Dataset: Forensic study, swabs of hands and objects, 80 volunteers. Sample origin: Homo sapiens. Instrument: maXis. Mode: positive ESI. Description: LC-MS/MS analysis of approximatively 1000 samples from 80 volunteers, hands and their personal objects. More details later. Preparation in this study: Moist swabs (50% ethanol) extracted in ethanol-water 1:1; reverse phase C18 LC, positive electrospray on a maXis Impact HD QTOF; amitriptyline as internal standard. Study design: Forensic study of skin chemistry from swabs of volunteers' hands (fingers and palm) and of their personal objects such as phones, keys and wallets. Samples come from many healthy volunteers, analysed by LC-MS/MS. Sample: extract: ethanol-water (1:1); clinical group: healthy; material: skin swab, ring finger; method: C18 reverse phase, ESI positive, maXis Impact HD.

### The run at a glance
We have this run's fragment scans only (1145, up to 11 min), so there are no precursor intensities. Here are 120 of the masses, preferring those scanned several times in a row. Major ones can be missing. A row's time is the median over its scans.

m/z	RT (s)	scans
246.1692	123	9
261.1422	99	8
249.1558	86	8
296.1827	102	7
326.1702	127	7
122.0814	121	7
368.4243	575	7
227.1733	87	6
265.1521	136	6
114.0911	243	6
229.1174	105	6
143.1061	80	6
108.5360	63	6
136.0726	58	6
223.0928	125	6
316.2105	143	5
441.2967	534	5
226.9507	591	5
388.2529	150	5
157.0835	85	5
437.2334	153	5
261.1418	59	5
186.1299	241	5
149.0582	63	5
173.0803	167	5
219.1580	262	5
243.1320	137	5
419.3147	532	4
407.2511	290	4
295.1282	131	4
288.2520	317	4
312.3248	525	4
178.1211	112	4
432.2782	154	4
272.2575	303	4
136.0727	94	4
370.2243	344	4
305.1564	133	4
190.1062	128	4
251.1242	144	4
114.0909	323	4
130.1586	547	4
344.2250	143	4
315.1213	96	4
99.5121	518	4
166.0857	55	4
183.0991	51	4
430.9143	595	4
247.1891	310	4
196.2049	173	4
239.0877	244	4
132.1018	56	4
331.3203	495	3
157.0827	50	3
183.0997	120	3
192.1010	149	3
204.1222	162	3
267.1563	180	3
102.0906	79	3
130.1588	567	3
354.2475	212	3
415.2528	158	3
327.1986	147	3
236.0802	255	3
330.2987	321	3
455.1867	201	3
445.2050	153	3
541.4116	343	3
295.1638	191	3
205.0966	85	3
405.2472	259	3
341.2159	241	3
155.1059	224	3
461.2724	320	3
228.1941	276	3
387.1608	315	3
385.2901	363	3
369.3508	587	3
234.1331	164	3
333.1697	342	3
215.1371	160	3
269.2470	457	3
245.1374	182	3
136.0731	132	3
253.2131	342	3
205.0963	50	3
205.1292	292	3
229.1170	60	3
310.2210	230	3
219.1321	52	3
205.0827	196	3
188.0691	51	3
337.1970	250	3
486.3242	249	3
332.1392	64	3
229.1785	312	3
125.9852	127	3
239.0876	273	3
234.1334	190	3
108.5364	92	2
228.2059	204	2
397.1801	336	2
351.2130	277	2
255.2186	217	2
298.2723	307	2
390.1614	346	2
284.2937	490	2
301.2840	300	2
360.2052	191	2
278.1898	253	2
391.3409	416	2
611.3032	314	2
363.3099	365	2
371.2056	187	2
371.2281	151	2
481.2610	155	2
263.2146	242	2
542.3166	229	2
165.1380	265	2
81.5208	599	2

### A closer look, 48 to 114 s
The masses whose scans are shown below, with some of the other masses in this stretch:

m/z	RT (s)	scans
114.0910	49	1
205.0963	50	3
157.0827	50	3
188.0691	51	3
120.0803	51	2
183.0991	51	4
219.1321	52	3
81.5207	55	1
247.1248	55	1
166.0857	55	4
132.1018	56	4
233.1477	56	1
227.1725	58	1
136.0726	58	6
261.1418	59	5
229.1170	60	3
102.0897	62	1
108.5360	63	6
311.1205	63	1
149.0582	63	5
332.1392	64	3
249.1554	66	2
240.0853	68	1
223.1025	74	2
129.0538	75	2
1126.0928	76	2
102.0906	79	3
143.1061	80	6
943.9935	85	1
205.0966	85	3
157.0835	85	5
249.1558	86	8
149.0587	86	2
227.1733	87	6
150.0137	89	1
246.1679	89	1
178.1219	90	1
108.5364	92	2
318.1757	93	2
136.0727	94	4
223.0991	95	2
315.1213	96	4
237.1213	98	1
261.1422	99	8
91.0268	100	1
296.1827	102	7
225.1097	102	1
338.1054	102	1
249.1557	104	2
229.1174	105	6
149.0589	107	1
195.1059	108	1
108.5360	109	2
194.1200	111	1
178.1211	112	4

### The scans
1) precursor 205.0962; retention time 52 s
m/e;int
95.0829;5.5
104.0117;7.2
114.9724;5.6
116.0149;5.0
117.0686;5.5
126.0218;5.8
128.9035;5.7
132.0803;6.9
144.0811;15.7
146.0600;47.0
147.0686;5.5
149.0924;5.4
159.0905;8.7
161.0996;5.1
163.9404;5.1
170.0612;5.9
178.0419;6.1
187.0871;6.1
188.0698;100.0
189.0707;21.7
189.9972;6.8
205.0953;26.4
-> Formula C11H12N2O2, ion [M+H]+. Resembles Tryptophan (c1ccc2[nH]cc(CC(N)C(=O)O)c2c1) but not peak for peak; possibly an isomer. Alternative with the same formula: O=C(O)CNCc1c[nH]c2ccccc12. Class: Organoheterocyclic compounds > Indoles and derivatives.
Fragment ions: 205.0953 C11H13N2O2+ (precursor) | 188.0698 C11H10NO2+ (NH3 lost) | 159.0905 C10H11N2+ (CH2O2 lost) | 146.0600 C9H8NO+ (C2H5NO lost) | 144.0811 C10H10N+ (CH3NO2 lost) | 132.0803 C9H10N+ (C2H3NO2 lost)

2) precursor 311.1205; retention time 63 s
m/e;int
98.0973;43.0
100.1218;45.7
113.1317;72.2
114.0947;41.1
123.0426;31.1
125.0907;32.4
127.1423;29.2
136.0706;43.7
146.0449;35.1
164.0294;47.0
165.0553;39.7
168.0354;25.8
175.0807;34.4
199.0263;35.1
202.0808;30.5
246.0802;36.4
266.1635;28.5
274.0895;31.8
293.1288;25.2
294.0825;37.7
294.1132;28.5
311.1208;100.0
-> Tentative composition C14H19N2O6+. The call may need more than this one scan. Much of the strong signal is not assigned to this ion.

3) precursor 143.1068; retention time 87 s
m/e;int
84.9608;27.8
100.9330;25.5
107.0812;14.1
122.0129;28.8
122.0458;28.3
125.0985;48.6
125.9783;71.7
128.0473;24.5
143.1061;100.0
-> Tentative composition C8H15O2+.

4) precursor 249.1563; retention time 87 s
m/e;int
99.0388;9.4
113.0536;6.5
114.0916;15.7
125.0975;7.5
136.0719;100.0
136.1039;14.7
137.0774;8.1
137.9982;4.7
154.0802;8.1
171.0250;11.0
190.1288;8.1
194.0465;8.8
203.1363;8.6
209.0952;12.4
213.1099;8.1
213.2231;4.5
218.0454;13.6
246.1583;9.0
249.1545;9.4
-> Tentative composition C12H22N2NaO2+. Another ion of the same compound would help confirm this.
Fragment ions: 249.1545 C12H22N2NaO2+ (precursor) | 136.0719 C6H11NNaO+ | 114.0916 C6H12NO+

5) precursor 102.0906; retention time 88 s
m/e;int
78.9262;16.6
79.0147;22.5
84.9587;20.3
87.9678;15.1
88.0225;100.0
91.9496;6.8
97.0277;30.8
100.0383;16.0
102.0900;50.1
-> Tentative composition C5H12NO+. This scan alone may not settle the call. Much of the strong signal is not assigned to this ion.

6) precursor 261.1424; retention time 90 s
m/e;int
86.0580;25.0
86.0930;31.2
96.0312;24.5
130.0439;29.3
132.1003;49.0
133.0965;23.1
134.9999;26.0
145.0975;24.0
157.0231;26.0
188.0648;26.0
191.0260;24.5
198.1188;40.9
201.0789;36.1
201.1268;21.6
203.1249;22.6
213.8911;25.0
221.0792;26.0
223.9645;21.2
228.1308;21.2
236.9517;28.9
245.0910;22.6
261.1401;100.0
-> Precursor loses C5H7NO3 to 132.1003. Low-mass fragments fit 133.0965 C5H13N2O2+.

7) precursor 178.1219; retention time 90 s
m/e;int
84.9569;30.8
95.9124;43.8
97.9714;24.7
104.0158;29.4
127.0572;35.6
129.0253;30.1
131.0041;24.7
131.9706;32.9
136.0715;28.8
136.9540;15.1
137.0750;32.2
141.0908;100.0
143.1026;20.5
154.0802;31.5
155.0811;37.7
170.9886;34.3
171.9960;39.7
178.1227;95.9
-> Tentative composition C11H16NO+. This scan alone may not settle the call. Much of the strong signal is not assigned to this ion.

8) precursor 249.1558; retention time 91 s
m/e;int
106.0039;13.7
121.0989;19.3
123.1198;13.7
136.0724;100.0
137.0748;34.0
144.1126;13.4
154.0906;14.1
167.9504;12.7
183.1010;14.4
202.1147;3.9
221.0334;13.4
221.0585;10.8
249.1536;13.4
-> Tentative composition C12H22N2NaO2+. Another ion of the same compound would help confirm this.
Fragment ions: 136.0724 C6H11NNaO+

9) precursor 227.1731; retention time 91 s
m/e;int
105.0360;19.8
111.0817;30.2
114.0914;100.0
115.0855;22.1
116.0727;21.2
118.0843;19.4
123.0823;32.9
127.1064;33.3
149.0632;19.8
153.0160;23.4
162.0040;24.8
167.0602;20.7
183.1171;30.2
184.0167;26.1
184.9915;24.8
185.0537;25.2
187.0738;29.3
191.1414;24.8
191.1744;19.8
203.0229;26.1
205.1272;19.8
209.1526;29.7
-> Possibly a dimer of the ion at 114.0914. Low-mass fragments fit 115.0855 C5H11N2O+.

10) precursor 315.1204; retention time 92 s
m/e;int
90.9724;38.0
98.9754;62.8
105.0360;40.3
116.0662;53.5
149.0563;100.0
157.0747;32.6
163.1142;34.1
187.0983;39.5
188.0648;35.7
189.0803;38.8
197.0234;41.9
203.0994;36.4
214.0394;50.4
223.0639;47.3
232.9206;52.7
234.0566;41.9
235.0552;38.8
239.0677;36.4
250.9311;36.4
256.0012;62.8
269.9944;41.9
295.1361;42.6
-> Tentative composition C18H19O5+. This scan alone may not settle the call. Much of the strong signal is not assigned to this ion.

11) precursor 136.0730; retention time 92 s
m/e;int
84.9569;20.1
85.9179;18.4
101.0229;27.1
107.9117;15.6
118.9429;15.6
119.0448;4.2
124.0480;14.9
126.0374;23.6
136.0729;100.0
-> Tentative composition C6H11NNaO+. This scan alone may not settle the call.

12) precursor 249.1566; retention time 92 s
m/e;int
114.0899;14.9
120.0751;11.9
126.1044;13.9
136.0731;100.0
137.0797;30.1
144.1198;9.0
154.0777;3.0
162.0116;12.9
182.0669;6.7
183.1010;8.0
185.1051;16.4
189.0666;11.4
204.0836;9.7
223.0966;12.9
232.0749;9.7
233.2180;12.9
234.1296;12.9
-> Tentative composition C12H22N2NaO2+. Another ion of the same compound would help confirm this.
Fragment ions: 136.0731 C6H11NNaO+ | 114.0899 C6H12NO+

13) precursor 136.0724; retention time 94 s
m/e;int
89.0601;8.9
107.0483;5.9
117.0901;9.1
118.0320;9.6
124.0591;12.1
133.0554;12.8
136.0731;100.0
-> Tentative composition C6H11NNaO+. This scan alone may not settle the call.

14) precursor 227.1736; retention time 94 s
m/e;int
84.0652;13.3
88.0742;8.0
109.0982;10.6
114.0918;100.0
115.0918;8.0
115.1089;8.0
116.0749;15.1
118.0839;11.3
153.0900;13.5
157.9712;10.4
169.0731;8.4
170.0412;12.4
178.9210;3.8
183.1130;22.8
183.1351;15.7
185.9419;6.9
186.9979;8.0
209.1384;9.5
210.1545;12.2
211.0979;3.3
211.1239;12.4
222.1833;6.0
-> Tentative composition C12H23N2O2+. This scan alone may not settle the call.
Fragment ions: 183.1130 C9H15N2O2+ (C3H8 lost) | 153.0900 C9H13O2+ (C3H10N2 lost) | 114.0918 C6H12NO+

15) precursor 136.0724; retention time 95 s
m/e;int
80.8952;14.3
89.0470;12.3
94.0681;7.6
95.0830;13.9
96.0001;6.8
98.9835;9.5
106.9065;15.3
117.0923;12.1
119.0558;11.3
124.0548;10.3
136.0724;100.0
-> Tentative composition C6H11NNaO+. This scan alone may not settle the call.

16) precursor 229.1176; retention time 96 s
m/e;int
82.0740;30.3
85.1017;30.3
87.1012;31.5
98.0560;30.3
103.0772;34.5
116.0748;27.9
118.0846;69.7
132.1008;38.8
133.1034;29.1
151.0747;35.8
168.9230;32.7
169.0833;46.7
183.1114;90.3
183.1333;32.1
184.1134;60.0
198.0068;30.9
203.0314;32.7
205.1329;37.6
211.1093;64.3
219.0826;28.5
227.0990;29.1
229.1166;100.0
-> C10H17N2O4+; most likely C10H16N2O4 as [M+H]+. No structure assigned.

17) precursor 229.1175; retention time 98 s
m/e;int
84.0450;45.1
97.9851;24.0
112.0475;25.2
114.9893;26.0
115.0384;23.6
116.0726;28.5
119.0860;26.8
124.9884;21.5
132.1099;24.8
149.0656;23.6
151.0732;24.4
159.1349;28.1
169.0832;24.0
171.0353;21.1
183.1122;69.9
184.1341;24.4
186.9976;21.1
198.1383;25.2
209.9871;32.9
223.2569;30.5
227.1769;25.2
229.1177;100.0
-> Tentative composition C10H17N2O4+.

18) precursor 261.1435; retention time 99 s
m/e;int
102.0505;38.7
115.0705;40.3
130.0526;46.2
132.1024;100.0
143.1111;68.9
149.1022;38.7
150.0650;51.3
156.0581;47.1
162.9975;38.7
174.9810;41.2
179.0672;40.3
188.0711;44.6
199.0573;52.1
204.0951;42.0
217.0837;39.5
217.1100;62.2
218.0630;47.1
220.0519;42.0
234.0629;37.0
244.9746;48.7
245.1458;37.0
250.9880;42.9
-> Tentative composition C11H21N2O5+. This scan alone may not settle the call. Much of the strong signal is not assigned to this ion.

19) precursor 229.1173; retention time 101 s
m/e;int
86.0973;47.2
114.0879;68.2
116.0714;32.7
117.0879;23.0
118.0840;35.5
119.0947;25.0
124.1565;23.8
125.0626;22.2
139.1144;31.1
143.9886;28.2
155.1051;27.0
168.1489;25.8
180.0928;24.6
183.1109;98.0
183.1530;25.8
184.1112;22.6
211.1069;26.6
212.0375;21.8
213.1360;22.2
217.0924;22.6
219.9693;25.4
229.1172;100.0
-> C10H17N2O4+; most likely C10H16N2O4 as [M+H]+. No structure assigned.

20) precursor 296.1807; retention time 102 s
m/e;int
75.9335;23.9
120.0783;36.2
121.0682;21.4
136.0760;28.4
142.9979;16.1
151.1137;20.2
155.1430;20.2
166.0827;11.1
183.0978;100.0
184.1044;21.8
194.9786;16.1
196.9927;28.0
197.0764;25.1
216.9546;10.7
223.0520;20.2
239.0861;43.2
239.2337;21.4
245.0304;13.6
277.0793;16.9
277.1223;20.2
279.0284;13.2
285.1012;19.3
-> Low-mass fragments fit 136.0760 C8H10NO+.

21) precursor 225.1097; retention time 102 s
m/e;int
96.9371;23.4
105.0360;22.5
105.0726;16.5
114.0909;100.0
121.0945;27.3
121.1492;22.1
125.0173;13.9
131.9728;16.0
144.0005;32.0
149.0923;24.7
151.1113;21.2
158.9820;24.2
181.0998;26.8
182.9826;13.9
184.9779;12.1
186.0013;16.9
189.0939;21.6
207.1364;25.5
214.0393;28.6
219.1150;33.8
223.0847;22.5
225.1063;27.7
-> Tentative composition C12H17O4+. The call may need more than this one scan. Much of the strong signal is not assigned to this ion.

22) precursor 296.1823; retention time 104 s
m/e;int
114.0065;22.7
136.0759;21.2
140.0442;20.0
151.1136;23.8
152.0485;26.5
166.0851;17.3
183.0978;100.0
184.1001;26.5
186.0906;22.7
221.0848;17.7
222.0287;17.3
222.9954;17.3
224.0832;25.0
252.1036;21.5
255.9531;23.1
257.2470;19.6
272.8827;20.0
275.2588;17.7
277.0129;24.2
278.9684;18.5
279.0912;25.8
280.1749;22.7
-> No confident match or formula.

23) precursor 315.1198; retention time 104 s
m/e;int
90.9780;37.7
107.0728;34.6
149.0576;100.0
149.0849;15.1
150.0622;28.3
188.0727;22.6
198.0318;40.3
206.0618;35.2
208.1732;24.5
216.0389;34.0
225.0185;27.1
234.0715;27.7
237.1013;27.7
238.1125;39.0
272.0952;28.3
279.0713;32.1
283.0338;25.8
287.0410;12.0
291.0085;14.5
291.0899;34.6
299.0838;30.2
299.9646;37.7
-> Tentative composition C18H19O5+. This scan alone may not settle the call. Much of the strong signal is not assigned to this ion.

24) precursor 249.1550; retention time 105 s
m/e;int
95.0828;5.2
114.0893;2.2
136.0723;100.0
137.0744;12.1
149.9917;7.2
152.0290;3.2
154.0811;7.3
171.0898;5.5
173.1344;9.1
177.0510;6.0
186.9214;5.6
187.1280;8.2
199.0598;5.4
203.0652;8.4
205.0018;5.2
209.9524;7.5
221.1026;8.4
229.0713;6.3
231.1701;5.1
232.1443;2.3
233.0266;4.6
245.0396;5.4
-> Tentative composition C12H22N2NaO2+. Another ion of the same compound would help confirm this.
Fragment ions: 136.0723 C6H11NNaO+

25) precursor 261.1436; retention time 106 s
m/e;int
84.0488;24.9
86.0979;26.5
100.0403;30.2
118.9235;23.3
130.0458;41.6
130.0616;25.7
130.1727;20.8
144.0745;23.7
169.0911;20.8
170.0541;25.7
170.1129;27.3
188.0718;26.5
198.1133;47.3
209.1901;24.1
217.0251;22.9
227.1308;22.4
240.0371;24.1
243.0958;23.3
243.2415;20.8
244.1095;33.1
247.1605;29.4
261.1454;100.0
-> Tentative composition C11H21N2O5+. Much of the strong signal is not assigned to this ion.

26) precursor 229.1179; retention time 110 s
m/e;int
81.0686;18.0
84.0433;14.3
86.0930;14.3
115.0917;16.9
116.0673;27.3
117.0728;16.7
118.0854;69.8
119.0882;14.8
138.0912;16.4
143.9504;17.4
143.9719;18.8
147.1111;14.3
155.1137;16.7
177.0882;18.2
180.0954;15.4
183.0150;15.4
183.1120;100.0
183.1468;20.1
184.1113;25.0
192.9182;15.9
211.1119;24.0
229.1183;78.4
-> C10H17N2O4+; most likely C10H16N2O4 as [M+H]+. No structure assigned.

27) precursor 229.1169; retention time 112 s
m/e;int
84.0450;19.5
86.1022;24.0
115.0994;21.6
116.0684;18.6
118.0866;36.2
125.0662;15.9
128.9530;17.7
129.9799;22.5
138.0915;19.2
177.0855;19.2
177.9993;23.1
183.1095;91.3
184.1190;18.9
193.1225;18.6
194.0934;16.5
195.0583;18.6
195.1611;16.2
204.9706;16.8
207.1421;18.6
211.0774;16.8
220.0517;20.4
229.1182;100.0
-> Tentative composition C10H17N2O4+.

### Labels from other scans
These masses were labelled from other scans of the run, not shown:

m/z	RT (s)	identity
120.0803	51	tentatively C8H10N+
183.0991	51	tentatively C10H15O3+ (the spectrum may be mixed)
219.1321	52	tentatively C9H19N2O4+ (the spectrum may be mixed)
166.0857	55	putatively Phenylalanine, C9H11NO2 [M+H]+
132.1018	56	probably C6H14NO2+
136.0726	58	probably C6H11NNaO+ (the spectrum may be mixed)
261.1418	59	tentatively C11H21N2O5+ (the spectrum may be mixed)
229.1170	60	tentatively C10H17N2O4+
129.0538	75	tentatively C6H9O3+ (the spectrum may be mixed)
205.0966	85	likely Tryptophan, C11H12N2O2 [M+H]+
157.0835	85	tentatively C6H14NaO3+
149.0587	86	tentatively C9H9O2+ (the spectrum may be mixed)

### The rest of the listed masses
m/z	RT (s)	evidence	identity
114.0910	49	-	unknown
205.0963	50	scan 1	tentatively Tryptophan or an isomer, C11H12N2O2 [M+H]+
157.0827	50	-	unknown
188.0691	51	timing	probably [M+Na]+ of the molecule that gives 166.0857 (putatively Phenylalanine)
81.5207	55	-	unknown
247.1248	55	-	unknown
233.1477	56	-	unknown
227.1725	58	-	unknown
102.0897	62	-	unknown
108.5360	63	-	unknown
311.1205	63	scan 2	tentatively C14H19N2O6+ (the spectrum may be mixed)
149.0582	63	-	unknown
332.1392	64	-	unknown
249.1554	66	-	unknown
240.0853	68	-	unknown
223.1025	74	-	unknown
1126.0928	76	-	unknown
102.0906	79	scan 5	tentatively C5H12NO+ (the spectrum may be mixed)
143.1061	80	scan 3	tentatively C8H15O2+
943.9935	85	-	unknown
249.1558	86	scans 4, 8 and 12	tentatively C12H22N2NaO2+
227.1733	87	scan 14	tentatively C12H23N2O2+
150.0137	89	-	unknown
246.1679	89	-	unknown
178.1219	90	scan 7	tentatively C11H16NO+ (the spectrum may be mixed)
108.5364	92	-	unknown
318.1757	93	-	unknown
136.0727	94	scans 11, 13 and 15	tentatively C6H11NNaO+
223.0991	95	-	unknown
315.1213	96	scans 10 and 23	tentatively C18H19O5+ (the spectrum may be mixed)
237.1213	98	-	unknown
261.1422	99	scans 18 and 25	tentatively C11H21N2O5+ (the spectrum may be mixed)
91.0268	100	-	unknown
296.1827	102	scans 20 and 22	unknown
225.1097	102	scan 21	tentatively C12H17O4+ (the spectrum may be mixed)
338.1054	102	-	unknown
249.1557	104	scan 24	tentatively C12H22N2NaO2+
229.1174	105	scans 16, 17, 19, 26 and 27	probably C10H16N2O4 [M+H]+
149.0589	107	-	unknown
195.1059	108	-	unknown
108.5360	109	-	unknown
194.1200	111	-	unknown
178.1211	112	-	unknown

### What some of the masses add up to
- At 55 s, 2 masses probably come from one molecule, putatively Phenylalanine (C9H11NO2): 166.0857 [M+H]+ and 188.0691 [M+Na]+.